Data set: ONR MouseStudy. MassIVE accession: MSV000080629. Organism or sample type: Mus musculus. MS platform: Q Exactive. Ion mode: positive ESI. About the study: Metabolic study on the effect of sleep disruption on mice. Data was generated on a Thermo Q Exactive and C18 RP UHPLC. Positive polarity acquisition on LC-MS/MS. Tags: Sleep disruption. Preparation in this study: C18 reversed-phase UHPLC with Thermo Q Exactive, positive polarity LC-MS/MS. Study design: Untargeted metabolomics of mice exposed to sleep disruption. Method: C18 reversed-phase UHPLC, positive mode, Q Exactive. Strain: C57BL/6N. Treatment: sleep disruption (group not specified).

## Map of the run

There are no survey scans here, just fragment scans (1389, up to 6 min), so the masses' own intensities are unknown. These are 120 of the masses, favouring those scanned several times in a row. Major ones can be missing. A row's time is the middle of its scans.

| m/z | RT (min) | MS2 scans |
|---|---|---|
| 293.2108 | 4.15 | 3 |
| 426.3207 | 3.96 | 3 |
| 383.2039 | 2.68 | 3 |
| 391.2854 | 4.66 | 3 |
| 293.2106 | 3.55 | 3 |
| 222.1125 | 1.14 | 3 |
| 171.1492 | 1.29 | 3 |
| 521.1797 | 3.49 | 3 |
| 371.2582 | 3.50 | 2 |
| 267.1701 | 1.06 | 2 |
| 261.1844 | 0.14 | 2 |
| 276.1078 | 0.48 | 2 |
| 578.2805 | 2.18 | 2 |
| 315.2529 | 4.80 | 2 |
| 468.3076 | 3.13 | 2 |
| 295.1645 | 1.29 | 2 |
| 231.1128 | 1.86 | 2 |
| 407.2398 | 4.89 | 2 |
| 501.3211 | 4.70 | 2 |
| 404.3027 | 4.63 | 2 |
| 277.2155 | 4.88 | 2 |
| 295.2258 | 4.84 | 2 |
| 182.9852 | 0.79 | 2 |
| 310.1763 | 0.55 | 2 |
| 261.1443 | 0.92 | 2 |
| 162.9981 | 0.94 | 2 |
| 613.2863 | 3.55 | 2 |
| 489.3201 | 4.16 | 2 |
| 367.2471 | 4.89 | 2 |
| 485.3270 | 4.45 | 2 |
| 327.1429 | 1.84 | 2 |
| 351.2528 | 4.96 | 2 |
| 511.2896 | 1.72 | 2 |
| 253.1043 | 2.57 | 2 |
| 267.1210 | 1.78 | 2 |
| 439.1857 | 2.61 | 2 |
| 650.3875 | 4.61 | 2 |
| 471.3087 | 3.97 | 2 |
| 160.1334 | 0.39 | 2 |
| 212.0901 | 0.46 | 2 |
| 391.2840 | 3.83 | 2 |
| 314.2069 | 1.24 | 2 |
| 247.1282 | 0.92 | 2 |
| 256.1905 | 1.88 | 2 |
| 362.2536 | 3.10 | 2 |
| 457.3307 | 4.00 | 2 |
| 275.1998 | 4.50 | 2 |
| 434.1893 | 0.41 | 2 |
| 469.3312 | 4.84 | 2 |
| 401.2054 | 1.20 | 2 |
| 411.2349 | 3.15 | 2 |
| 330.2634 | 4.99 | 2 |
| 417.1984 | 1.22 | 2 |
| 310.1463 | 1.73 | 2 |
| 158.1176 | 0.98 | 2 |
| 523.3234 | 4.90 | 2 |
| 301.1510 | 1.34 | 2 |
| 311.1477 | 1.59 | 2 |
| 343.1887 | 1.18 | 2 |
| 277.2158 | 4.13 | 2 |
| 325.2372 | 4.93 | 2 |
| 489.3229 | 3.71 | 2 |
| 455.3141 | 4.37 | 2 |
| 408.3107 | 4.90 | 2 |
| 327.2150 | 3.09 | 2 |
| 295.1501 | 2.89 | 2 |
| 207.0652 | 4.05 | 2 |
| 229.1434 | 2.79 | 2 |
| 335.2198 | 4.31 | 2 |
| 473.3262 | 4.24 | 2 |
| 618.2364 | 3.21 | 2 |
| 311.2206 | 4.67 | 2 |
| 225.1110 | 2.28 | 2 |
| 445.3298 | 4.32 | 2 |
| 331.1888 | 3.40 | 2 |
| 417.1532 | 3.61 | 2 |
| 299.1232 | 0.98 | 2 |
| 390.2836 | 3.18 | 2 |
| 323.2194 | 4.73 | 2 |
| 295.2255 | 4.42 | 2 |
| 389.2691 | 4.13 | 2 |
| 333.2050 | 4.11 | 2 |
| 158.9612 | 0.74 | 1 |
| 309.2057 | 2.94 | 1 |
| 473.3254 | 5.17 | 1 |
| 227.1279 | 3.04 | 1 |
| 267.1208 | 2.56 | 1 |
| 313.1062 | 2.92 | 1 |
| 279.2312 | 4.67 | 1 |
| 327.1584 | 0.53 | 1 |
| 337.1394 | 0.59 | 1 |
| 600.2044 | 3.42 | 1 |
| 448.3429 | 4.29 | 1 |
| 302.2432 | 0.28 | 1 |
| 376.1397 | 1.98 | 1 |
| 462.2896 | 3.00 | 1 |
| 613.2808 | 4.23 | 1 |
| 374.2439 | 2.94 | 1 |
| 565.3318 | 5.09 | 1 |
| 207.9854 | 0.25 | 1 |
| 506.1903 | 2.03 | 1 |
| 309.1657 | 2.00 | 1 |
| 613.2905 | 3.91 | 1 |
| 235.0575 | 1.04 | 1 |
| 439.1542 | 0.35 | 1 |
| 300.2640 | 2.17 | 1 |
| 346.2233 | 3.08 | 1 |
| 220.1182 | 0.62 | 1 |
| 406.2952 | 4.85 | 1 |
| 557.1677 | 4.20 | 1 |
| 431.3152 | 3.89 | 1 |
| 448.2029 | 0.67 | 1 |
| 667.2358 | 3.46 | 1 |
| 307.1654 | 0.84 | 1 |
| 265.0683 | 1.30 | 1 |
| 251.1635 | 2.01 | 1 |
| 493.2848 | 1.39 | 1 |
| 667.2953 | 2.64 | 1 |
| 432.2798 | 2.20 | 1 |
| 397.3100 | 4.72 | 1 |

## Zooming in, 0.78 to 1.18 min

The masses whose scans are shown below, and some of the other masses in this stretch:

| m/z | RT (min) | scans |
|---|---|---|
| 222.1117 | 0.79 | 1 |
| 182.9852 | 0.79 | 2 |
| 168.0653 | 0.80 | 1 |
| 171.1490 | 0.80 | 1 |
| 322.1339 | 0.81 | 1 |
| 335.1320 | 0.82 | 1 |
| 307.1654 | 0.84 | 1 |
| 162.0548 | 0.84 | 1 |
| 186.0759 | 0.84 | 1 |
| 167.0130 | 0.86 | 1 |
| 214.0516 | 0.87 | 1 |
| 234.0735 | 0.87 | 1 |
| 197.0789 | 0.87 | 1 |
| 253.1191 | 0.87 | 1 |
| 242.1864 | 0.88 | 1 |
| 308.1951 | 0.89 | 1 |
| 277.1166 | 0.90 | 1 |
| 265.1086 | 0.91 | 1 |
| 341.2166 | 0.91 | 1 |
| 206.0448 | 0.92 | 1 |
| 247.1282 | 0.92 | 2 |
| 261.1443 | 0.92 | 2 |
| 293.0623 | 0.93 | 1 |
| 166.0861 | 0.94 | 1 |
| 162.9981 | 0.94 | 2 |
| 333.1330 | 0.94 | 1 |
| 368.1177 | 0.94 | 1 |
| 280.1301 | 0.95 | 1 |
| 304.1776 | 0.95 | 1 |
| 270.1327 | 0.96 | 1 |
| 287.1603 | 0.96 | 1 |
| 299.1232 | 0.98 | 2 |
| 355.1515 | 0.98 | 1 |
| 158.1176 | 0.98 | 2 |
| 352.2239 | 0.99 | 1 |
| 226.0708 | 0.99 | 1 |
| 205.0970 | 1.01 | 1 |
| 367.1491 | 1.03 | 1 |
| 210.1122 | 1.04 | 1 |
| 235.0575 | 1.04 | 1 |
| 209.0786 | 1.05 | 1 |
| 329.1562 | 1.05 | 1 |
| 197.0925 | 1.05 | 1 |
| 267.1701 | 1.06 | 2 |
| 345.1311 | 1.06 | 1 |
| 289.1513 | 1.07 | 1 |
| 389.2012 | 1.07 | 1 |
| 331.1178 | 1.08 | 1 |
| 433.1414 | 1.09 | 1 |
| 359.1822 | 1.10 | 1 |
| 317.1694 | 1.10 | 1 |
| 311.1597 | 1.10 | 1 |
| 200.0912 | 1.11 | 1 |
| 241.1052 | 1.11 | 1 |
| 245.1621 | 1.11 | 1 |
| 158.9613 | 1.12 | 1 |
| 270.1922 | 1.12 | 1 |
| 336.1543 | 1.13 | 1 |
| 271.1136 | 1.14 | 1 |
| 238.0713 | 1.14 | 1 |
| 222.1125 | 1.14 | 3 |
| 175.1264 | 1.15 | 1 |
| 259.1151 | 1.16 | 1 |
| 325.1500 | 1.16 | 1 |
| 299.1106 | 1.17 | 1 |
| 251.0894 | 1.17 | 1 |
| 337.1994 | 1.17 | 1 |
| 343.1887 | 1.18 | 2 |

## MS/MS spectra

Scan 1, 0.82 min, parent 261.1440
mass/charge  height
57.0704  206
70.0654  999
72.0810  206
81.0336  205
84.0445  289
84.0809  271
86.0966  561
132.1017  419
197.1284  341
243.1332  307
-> Likely formula C11H20N2O5 ([M+H]+, ion C11H21N2O5+). Confidence 0.99.
Peak formulas, by exact mass:
  243.1332 C11H19N2O4+ loss of H2O
  197.1284 C10H17N2O2+ loss of CH2O2 + H2O
  132.1017 C6H14NO2+
  86.0966 C5H12N+
  84.0809 C5H10N+
  84.0445 C4H6NO+
  81.0336 C5H5O+
  72.0810 C4H10N+
  70.0654 C4H8N+
  57.0704 C4H9+
Candidates for C11H20N2O5 [M+H]+, with the chance of each:
  Glu-Leu, CC(C)CC(NC(=O)C(N)CCC(=O)O)C(=O)O 6%
  glutamylisoleucine, CCC(C)C(NC(=O)C(N)CCC(=O)O)C(=O)O 6%
  other 88%

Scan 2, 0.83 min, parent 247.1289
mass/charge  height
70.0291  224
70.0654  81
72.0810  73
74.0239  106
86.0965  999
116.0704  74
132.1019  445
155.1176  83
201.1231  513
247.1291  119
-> Likely formula C10H18N2O5 ([M+H]+, ion C10H19N2O5+). Confidence 0.96.
Peak formulas, by exact mass:
  247.1291 precursor
  201.1231 C9H17N2O3+ loss of CH2O2
  155.1176 C8H15N2O+ loss of C2H4O4
  132.1019 C6H14NO2+
  116.0704 C5H10NO2+
  86.0965 C5H12N+
  74.0239 C2H4NO2+
  72.0810 C4H10N+
  70.0654 C4H8N+
  70.0291 C3H4NO+
Candidates for C10H18N2O5 [M+H]+, with the chance of each:
  beta-Aspartylleucine, CC(C)CC(NC(=O)CC(N)C(=O)O)C(=O)O 43%
  Asp-Ile, CCC(C)C(NC(=O)C(N)CC(=O)O)C(=O)O 3%
  other 54%

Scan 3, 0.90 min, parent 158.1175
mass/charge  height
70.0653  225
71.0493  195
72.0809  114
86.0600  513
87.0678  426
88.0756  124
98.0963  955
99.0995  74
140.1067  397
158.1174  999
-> Likely formula C8H15NO2 ([M+H]+, ion C8H16NO2+). Confidence 0.77.
Peak formulas, by exact mass:
  158.1174 precursor
  140.1067 C8H14NO+ loss of H2O
  98.0963 C6H12N+ loss of C2H4O2
  88.0756 C4H10NO+ loss of C4H6O
  86.0600 C4H8NO+ loss of C4H8O
  72.0809 C4H10N+ loss of C4H6O2
  71.0493 C4H7O+ loss of C4H9NO
  70.0653 C4H8N+ loss of C4H8O2

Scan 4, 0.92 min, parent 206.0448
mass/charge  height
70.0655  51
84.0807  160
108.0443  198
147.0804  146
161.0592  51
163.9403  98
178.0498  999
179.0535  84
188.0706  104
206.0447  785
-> Likely formula C10H7NO4 ([M+H]+, ion C10H8NO4+). Confidence 0.74.
Peak formulas, by exact mass:
  206.0447 precursor
  178.0498 C9H8NO3+ loss of CO
  108.0443 C6H6NO+ loss of C4H2O3
Candidates for C10H7NO4 [M+H]+, with the chance of each:
  xanthurenic acid, O=C(O)c1cc(O)c2cccc(O)c2n1 18%
  (8-hydroxy-4-oxo-1H-quinolin-2-yl) formate, O=COc1cc(=O)c2cccc(O)c2[nH]1 3%
  other 79%

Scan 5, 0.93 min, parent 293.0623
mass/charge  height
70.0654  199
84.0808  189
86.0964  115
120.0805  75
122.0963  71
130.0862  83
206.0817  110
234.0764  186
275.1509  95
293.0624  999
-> Low-mass fragments fit 86.0964 C5H12N+, 84.0808 C5H10N+, 70.0654 C4H8N+. Commonly read as 86.0964 (leucine or isoleucine immonium), 84.0808 (lysine or pipecolate immonium), 70.0654 (proline immonium), though other structures fit.

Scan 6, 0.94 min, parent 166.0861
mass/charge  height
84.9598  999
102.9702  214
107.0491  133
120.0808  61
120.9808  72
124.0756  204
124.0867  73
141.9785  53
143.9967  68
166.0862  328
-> Composition C9H12NO2+; not identified further. Possibly formed in the source. Much of the strong signal is not assigned to this ion.

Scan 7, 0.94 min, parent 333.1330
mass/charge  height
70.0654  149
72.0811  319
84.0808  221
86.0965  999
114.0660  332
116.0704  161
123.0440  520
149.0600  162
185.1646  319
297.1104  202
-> Low-mass fragments fit 116.0704 C5H10NO2+, 86.0965 C5H12N+, 84.0808 C5H10N+, 72.0811 C4H10N+, 70.0654 C4H8N+. Commonly read as 86.0965 (leucine or isoleucine immonium), 84.0808 (lysine or pipecolate immonium), though other structures fit.

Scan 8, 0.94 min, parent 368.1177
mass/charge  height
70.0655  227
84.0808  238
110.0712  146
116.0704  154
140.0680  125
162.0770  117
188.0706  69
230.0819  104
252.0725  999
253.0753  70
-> Likely formula C14H17N5O7 ([M+H]+, ion C14H18N5O7+). Confidence 0.94. Likely class: Purine nucleosides.
Peak formulas, by exact mass:
  252.0725 C9H10N5O4+
  188.0706 C11H10NO2+
  116.0704 C5H10NO2+
  110.0712 C5H8N3+
  84.0808 C5H10N+
  70.0655 C4H8N+
Candidates for C14H17N5O7 [M+H]+, with the chance of each:
  O=C(O)CC(Nc1ncnc2c1ncn2C1CC(O)C(CO)O1)C(=O)O (in silico) 22%
  other 78%

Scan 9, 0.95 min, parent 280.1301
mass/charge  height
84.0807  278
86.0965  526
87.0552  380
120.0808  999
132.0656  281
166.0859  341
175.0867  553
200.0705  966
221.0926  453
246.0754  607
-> asparaginyl-phenylalanine, C13H17N3O4, [M+H]+, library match (level 2). SMILES NC(=O)CC(N)C(=O)NC(Cc1ccccc1)C(=O)O. Class: Carboxylic acids and derivatives.
Peak formulas, by exact mass:
  221.0926 C11H13N2O3+ loss of C2H5NO
  200.0705 C12H10NO2+
  175.0867 C10H11N2O+
  166.0859 C9H12NO2+
  120.0808 C8H10N+ phenylalanine immonium
  87.0552 C3H7N2O+
  86.0965 C5H12N+
  84.0807 C5H10N+

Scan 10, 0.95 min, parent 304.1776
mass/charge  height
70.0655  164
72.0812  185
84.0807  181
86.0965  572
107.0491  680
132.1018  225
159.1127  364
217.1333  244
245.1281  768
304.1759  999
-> Likely formula C15H21N5O2 ([M+H]+, ion C15H22N5O2+). Confidence 0.83.
Peak formulas, by exact mass:
  304.1759 precursor
  245.1281 C14H17N2O2+ loss of CH5N3
  217.1333 C13H17N2O+ loss of C2H5N3O
  159.1127 C7H15N2O2+
  132.1018 C6H14NO2+
  107.0491 C7H7O+
  86.0965 C5H12N+
  84.0807 C5H10N+
  72.0812 C4H10N+
  70.0655 C4H8N+
Candidates for C15H21N5O2 [M+H]+, with the chance of each:
  N=C(N)NCCCC1NC(=O)C(Cc2ccccc2)NC1=O 48%
  other 52%

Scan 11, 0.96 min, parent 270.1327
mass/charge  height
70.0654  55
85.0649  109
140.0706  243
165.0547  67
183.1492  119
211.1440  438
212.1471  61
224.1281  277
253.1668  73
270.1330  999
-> Likely formula C13H19NO5 ([M+H]+, ion C13H20NO5+). A better scan would help confirm this. Confidence 0.72.
Peak formulas, by exact mass:
  270.1330 precursor
  224.1281 C12H18NO3+ loss of CH2O2
  165.0547 C9H9O3+
  140.0706 C7H10NO2+
  85.0649 C5H9O+
  70.0654 C4H8N+

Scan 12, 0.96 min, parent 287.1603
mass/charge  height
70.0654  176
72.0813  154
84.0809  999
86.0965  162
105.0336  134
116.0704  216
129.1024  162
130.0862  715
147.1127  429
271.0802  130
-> Likely formula C13H22N2O5 ([M+H]+, ion C13H23N2O5+). Confidence 0.74. Likely class: Carboxylic acids and derivatives.
Peak formulas, by exact mass:
  147.1127 C6H15N2O2+
  130.0862 C6H12NO2+
  129.1024 C6H13N2O+
  116.0704 C5H10NO2+
  105.0336 C7H5O+
  86.0965 C5H12N+
  84.0809 C5H10N+
  72.0813 C4H10N+
  70.0654 C4H8N+

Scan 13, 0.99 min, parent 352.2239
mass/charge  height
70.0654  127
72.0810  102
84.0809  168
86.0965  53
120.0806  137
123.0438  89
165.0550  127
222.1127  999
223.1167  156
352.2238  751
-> Likely formula C18H29N3O4 ([M+H]+, ion C18H30N3O4+). Confidence 0.95. Likely class: Phenols.
Peak formulas, by exact mass:
  352.2238 precursor
  222.1127 C12H16NO3+
  165.0550 C9H9O3+
  123.0438 C7H7O2+
  120.0806 C8H10N+
  86.0965 C5H12N+
  84.0809 C5H10N+
  72.0810 C4H10N+
  70.0654 C4H8N+
Candidates for C18H29N3O4 [M+H]+, with the chance of each:
  CC(=O)NCCCCNCCCNC(=O)CCc1ccc(O)c(O)c1 (in silico) 15%
  CC(=O)NCCCNCCCCNC(=O)CCc1ccc(O)c(O)c1 (in silico) 6%
  other 79%

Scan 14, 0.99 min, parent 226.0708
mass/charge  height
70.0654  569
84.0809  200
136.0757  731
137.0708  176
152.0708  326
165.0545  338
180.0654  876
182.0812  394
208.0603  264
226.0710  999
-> Likely formula C10H11NO5 ([M+H]+, ion C10H12NO5+). Confidence 0.81.
Peak formulas, by exact mass:
  226.0710 precursor
  208.0603 C10H10NO4+ loss of H2O
  182.0812 C9H12NO3+ loss of CO2
  180.0654 C9H10NO3+ loss of CH2O2
  165.0545 C9H9O3+ loss of CH3NO2
  152.0708 C8H10NO2+ loss of C2H2O3
  136.0757 C8H10NO+ loss of C2H2O4
  70.0654 C4H8N+

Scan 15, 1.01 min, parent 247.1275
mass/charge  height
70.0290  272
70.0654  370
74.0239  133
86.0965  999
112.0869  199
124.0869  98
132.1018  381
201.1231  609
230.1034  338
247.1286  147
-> Likely formula C10H18N2O5 ([M+H]+, ion C10H19N2O5+). Confidence 0.94.
Peak formulas, by exact mass:
  247.1286 precursor
  230.1034 C10H16NO5+ loss of NH3
  201.1231 C9H17N2O3+ loss of CH2O2
  132.1018 C6H14NO2+
  86.0965 C5H12N+
  74.0239 C2H4NO2+
  70.0654 C4H8N+
  70.0290 C3H4NO+
Candidates for C10H18N2O5 [M+H]+, with the chance of each:
  beta-Aspartylleucine, CC(C)CC(NC(=O)CC(N)C(=O)O)C(=O)O 43%
  Asp-Ile, CCC(C)C(NC(=O)C(N)CC(=O)O)C(=O)O 3%
  other 54%

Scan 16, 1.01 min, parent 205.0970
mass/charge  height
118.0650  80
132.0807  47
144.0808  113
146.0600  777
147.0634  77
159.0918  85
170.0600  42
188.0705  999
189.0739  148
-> C11H12N2O2, seen as [M+H]+. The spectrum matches Tryptophan, NC(Cc1c[nH]c2ccccc12)C(=O)O (MSI level 2). Could also be O=C(O)CNCc1c[nH]c2ccccc12.
Peak formulas, by exact mass:
  188.0705 C11H10NO2+ loss of NH3
  170.0600 C11H8NO+ loss of H2O + NH3
  159.0918 C10H11N2+ loss of CH2O2
  146.0600 C9H8NO+ loss of C2H5NO
  144.0808 C10H10N+ loss of CH3NO2
  132.0807 C9H10N+ loss of C2H3NO2
  118.0650 C8H8N+ loss of C3H5NO2

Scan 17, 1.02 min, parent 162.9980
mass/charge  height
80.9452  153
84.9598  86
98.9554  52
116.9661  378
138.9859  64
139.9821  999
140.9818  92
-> Likely inorganic or metal-containing ion. Confidence 0.80.

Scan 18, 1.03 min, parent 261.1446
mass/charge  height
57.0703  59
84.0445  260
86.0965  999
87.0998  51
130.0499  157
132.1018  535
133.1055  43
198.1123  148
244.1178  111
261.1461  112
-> gamma-Glutamylleucine, C11H20N2O5, [M+H]+, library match (level 2). SMILES C(N)(CCC(O)=NC(CC(C)C)C(=O)O)C(=O)O Isomers are not excluded. Compound class: Organic acids and derivatives > Carboxylic acids and derivatives.
Peak formulas, by exact mass:
  261.1461 precursor
  244.1178 C11H18NO5+ loss of NH3
  198.1123 C10H16NO3+ loss of CH5NO2
  132.1018 C6H14NO2+
  130.0499 C5H8NO3+
  86.0965 C5H12N+
  84.0445 C4H6NO+

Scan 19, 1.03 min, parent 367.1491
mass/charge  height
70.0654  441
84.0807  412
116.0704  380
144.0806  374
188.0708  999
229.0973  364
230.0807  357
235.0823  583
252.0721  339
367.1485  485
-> Tentatively 1-beta-D-Glucopyranosyl-L-tryptophan, NC(Cc1cn(C2OC(CO)C(O)C(O)C2O)c2ccccc12)C(=O)O or a related isomer (C17H22N2O7, [M+H]+). Confidence 0.68.
Peak formulas, by exact mass:
  367.1485 precursor
  235.0823 C9H15O7+
  230.0807 C13H12NO3+
  229.0973 C13H13N2O2+
  188.0708 C11H10NO2+
  144.0806 C10H10N+
  116.0704 C5H10NO2+
  84.0807 C5H10N+
  70.0654 C4H8N+
Candidates for C17H22N2O7 [M+H]+, with the chance of each:
  1-beta-D-Glucopyranosyl-L-tryptophan, NC(Cc1cn(C2OC(CO)C(O)C(O)C2O)c2ccccc12)C(=O)O 20%
  Tryptophan 2-C-mannoside, NC(Cc1c(C2OC(CO)C(O)C(O)C2O)[nH]c2ccccc12)C(=O)O 7%
  other 73%

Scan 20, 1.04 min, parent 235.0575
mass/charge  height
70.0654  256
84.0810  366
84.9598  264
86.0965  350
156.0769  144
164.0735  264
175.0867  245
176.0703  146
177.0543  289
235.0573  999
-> Low-mass fragments fit 86.0965 C5H12N+, 84.0810 C5H10N+, 70.0654 C4H8N+. Commonly read as 86.0965 (leucine or isoleucine immonium), 84.0810 (lysine or pipecolate immonium), 70.0654 (proline immonium), though other structures fit.

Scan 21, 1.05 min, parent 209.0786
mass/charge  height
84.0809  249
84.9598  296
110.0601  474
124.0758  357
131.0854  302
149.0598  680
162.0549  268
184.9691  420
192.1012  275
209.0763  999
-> Unassigned.

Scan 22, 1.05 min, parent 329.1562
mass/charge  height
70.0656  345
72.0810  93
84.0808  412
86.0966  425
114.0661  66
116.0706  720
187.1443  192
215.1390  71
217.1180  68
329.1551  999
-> Low-mass fragments fit 116.0706 C5H10NO2+, 86.0966 C5H12N+, 84.0808 C5H10N+, 72.0810 C4H10N+, 70.0656 C4H8N+. Commonly read as 86.0966 (leucine or isoleucine immonium), 84.0808 (lysine or pipecolate immonium), 70.0656 (proline immonium), though other structures fit.

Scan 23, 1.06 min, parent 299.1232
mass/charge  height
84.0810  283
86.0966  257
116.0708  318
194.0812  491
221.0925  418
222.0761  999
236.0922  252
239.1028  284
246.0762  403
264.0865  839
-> Best ion formula, uncertain: C13H19N2O6+. Confidence 0.74.
Peak formulas, by exact mass:
  264.0865 C13H14NO5+ loss of H2O + NH3
  246.0762 C13H12NO4+ loss of 2 H2O + NH3
  239.1028 C11H15N2O4+ loss of C2H4O2
  236.0922 C12H14NO4+ loss of CH5NO2
  222.0761 C11H12NO4+ loss of C2H7NO2
  221.0925 C11H13N2O3+ loss of C2H6O3
  194.0812 C10H12NO3+
  116.0708 C5H10NO2+
  86.0966 C5H12N+
  84.0810 C5H10N+
Candidates for C13H15NO6 [M+NH4]+, with the chance of each:
  O=C(O)CCc1cc(O)c2n(c1=O)C(C(=O)O)CCC2 16%
  other 84%

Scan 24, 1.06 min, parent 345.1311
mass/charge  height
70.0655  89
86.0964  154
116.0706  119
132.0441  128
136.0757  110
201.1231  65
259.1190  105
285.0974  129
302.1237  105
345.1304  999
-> Low-mass fragments fit 116.0706 C5H10NO2+, 86.0964 C5H12N+, 70.0655 C4H8N+. Commonly read as 86.0964 (leucine or isoleucine immonium), 70.0655 (proline immonium), though other structures fit. Formula candidates: C14H21N2O8+, score 0.13.

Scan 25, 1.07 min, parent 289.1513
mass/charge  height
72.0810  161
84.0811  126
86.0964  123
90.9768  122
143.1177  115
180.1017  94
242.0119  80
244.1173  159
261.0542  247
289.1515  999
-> Likely formula C14H22N2O3 ([M+Na]+, ion C14H22N2NaO3+). Confidence 0.89. Likely class: Phenols. This ion alone may not settle the call.
Peak formulas, by exact mass:
  289.1515 precursor
  244.1173 C12H17N2NaO2+•
  180.1017 C10H14NO2+
  143.1177 C7H15N2O+
  86.0964 C5H12N+
  84.0811 C5H10N+
  72.0810 C4H10N+

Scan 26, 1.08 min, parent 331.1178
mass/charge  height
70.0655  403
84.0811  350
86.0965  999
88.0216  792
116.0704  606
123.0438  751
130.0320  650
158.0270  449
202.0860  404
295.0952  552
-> Low-mass fragments fit 116.0704 C5H10NO2+, 86.0965 C5H12N+, 84.0811 C5H10N+, 70.0655 C4H8N+. Commonly read as 86.0965 (leucine or isoleucine immonium), 84.0811 (lysine or pipecolate immonium), 70.0655 (proline immonium), though other structures fit.

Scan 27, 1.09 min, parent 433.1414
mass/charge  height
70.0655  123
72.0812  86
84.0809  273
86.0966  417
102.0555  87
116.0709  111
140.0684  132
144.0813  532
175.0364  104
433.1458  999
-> Low-mass fragments fit 144.0813 C10H10N+, 116.0709 C5H10NO2+, 102.0555 C4H8NO2+, 86.0966 C5H12N+, 84.0809 C5H10N+, 72.0812 C4H10N+, 70.0655 C4H8N+. Commonly read as 86.0966 (leucine or isoleucine immonium), 84.0809 (lysine or pipecolate immonium), 70.0655 (proline immonium), though other structures fit. Formula candidates: C15H26N2NaO11+, score 0.22.

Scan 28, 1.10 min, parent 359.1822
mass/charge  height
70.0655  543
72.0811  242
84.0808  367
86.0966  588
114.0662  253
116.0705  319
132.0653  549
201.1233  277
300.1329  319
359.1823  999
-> Low-mass fragments fit 132.0653 C5H10NO3+, 116.0705 C5H10NO2+, 86.0966 C5H12N+, 84.0808 C5H10N+, 72.0811 C4H10N+, 70.0655 C4H8N+. Commonly read as 86.0966 (leucine or isoleucine immonium), 84.0808 (lysine or pipecolate immonium), 70.0655 (proline immonium), though other structures fit.

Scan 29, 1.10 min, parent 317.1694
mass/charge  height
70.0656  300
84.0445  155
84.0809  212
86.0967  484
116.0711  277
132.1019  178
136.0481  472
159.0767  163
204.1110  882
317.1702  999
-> Best ion formula, uncertain: C14H25N2O6+. Confidence 0.50.
Peak formulas, by exact mass:
  317.1702 precursor
  159.0767 C6H11N2O3+
  132.1019 C6H14NO2+
  116.0711 C5H10NO2+
  86.0967 C5H12N+
  84.0809 C5H10N+
  84.0445 C4H6NO+
  70.0656 C4H8N+

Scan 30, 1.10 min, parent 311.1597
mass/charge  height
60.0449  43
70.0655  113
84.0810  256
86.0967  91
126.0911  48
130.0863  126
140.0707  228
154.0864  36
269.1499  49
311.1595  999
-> Likely formula C15H22N2O5 ([M+H]+, ion C15H23N2O5+). Confidence 0.71. Likely class: Carboxylic acids and derivatives.
Peak formulas, by exact mass:
  311.1595 precursor
  269.1499 C13H21N2O4+ loss of C2H2O
  154.0864 C8H12NO2+
  140.0707 C7H10NO2+
  130.0863 C6H12NO2+
  126.0911 C7H12NO+
  86.0967 C5H12N+
  84.0810 C5H10N+
  70.0655 C4H8N+
  60.0449 C2H6NO+

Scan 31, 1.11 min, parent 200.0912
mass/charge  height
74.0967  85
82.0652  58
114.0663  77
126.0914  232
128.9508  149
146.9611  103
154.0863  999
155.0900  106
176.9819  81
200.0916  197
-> Likely formula C9H13NO4 ([M+H]+, ion C9H14NO4+). Confidence 0.72.
Peak formulas, by exact mass:
  200.0916 precursor
  154.0863 C8H12NO2+ loss of CH2O2
  126.0914 C7H12NO+ loss of C2H2O3
  82.0652 C5H8N+
Candidates for C9H13NO4 [M+H]+, with the chance of each:
  4-(2,6-dioxopiperidin-1-yl)butanoic acid, O=C(O)CCCN1C(=O)CCCC1=O 12%
  other 88%

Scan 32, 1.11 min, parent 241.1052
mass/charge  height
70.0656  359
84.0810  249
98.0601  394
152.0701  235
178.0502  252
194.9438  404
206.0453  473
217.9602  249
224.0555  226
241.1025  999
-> Low-mass fragments fit 84.0810 C5H10N+, 70.0656 C4H8N+. Commonly read as 84.0810 (lysine or pipecolate immonium), 70.0656 (proline immonium), though other structures fit.

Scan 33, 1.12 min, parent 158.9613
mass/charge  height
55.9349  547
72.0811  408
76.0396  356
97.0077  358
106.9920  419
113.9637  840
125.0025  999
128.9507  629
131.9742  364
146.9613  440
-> Likely salt cluster ion. Confidence 0.80.

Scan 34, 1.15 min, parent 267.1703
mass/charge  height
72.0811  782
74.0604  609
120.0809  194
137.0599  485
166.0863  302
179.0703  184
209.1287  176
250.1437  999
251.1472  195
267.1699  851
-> Elutes with scan 25, and together they fit one molecule, C14H22N2O3, as [M+Na]+ there and [M+H]+ here. Tentatively COc1cc(CCC(=O)NCCCCN)ccc1O (C14H22N2O3, [M+H]+). Confidence 0.50. Likely class: Phenols.
Peak formulas, by exact mass:
  267.1699 precursor
  250.1437 C14H20NO3+ loss of NH3
  209.1287 C11H17N2O2+ loss of C3H6O
  179.0703 C10H11O3+ loss of C4H12N2
  166.0863 C9H12NO2+
  137.0599 C8H9O2+
  120.0809 C8H10N+
  74.0604 C3H8NO+
  72.0811 C4H10N+
Candidates for C14H22N2O3 [M+H]+, with the chance of each:
  COc1cc(CCC(=O)NCCCCN)ccc1O 50%
  COc1ccc(CCC(=O)NCCCCN)cc1O (in silico) 4%
  other 46%

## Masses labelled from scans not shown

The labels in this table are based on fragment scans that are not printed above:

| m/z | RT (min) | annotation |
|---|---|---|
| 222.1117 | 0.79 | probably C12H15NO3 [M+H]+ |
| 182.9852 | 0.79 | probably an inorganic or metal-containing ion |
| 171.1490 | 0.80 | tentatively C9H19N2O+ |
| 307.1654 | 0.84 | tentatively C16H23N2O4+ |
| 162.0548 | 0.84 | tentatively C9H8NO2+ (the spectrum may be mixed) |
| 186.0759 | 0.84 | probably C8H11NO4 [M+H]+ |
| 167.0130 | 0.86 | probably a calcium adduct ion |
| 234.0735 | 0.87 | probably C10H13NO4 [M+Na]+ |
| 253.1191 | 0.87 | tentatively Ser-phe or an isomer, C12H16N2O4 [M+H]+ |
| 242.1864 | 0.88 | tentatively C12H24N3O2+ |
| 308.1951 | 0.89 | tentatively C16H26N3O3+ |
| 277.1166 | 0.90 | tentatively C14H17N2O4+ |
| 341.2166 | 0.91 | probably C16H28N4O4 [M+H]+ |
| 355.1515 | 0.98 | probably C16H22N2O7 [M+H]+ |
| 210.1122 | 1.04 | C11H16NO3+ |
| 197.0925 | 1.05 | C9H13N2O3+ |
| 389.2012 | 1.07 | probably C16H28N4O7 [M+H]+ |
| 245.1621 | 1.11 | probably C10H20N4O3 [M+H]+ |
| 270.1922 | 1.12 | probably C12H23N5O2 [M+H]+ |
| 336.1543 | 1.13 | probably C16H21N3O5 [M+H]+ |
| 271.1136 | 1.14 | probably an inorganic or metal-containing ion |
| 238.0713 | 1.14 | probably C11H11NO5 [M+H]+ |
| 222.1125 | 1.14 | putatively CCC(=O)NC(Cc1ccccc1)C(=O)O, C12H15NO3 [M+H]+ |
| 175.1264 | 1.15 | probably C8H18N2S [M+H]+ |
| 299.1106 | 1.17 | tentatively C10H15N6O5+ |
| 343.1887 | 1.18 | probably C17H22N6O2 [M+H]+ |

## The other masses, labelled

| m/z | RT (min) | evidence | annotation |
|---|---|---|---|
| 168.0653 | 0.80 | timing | probably [M+H-H2O]+ of the molecule that gives 186.0759 (C8H11NO4) |
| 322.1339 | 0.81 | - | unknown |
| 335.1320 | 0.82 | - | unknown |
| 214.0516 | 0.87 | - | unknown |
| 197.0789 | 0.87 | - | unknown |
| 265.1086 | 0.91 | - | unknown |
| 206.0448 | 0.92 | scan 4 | probably C10H7NO4 [M+H]+ |
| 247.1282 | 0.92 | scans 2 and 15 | probably C10H18N2O5 [M+H]+ |
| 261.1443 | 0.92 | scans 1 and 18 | putatively gamma-Glutamylleucine or an isomer, C11H20N2O5 [M+H]+ |
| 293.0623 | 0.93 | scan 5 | unknown |
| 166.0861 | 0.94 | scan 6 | probably C9H12NO2+ (the spectrum may be mixed) |
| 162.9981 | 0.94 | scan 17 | probably an inorganic or metal-containing ion |
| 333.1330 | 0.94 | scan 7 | unknown |
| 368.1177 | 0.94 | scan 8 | probably C14H17N5O7 [M+H]+ |
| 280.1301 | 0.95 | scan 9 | putatively asparaginyl-phenylalanine, C13H17N3O4 [M+H]+ |
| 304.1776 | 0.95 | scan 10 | probably C15H21N5O2 [M+H]+ |
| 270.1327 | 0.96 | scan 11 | probably C13H19NO5 [M+H]+ |
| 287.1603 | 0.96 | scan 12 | probably C13H22N2O5 [M+H]+ |
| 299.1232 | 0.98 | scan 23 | tentatively C13H19N2O6+ |
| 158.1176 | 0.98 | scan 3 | probably C8H15NO2 [M+H]+ |
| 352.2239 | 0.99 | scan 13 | probably C18H29N3O4 [M+H]+ |
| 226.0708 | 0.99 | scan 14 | probably C10H11NO5 [M+H]+ |
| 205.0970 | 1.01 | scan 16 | putatively Tryptophan or an isomer, C11H12N2O2 [M+H]+ |
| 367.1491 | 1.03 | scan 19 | tentatively 1-beta-D-Glucopyranosyl-L-tryptophan or an isomer, C17H22N2O7 [M+H]+ |
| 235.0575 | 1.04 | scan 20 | unknown |
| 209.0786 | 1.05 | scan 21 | unknown |
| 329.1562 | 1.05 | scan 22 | unknown |
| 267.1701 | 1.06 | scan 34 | tentatively COc1cc(CCC(=O)NCCCCN)ccc1O, C14H22N2O3 [M+H]+ |
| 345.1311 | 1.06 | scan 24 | unknown |
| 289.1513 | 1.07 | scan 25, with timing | probably [M+Na]+ of the molecule that gives 267.1701 (tentatively COc1cc(CCC(=O)NCCCCN)ccc1O) |
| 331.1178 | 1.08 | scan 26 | unknown |
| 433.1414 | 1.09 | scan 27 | unknown |
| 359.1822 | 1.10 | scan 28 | unknown |
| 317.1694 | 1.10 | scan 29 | tentatively C14H25N2O6+ |
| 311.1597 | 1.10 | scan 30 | probably C15H22N2O5 [M+H]+ |
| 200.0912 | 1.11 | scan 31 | probably C9H13NO4 [M+H]+ |
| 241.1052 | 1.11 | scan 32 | unknown |
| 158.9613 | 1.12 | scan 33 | probably a salt cluster ion |
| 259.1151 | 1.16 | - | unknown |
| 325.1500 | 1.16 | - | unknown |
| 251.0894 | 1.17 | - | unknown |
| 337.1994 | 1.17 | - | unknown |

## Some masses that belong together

- At 0.84 min, 2 masses probably come from one molecule, C8H11NO4: 186.0759 [M+H]+ and 168.0653 [M+H-H2O]+.
- At 1.06 min, 2 masses probably come from one molecule, tentatively COc1cc(CCC(=O)NCCCCN)ccc1O (C14H22N2O3): 267.1701 [M+H]+ and 289.1513 [M+Na]+.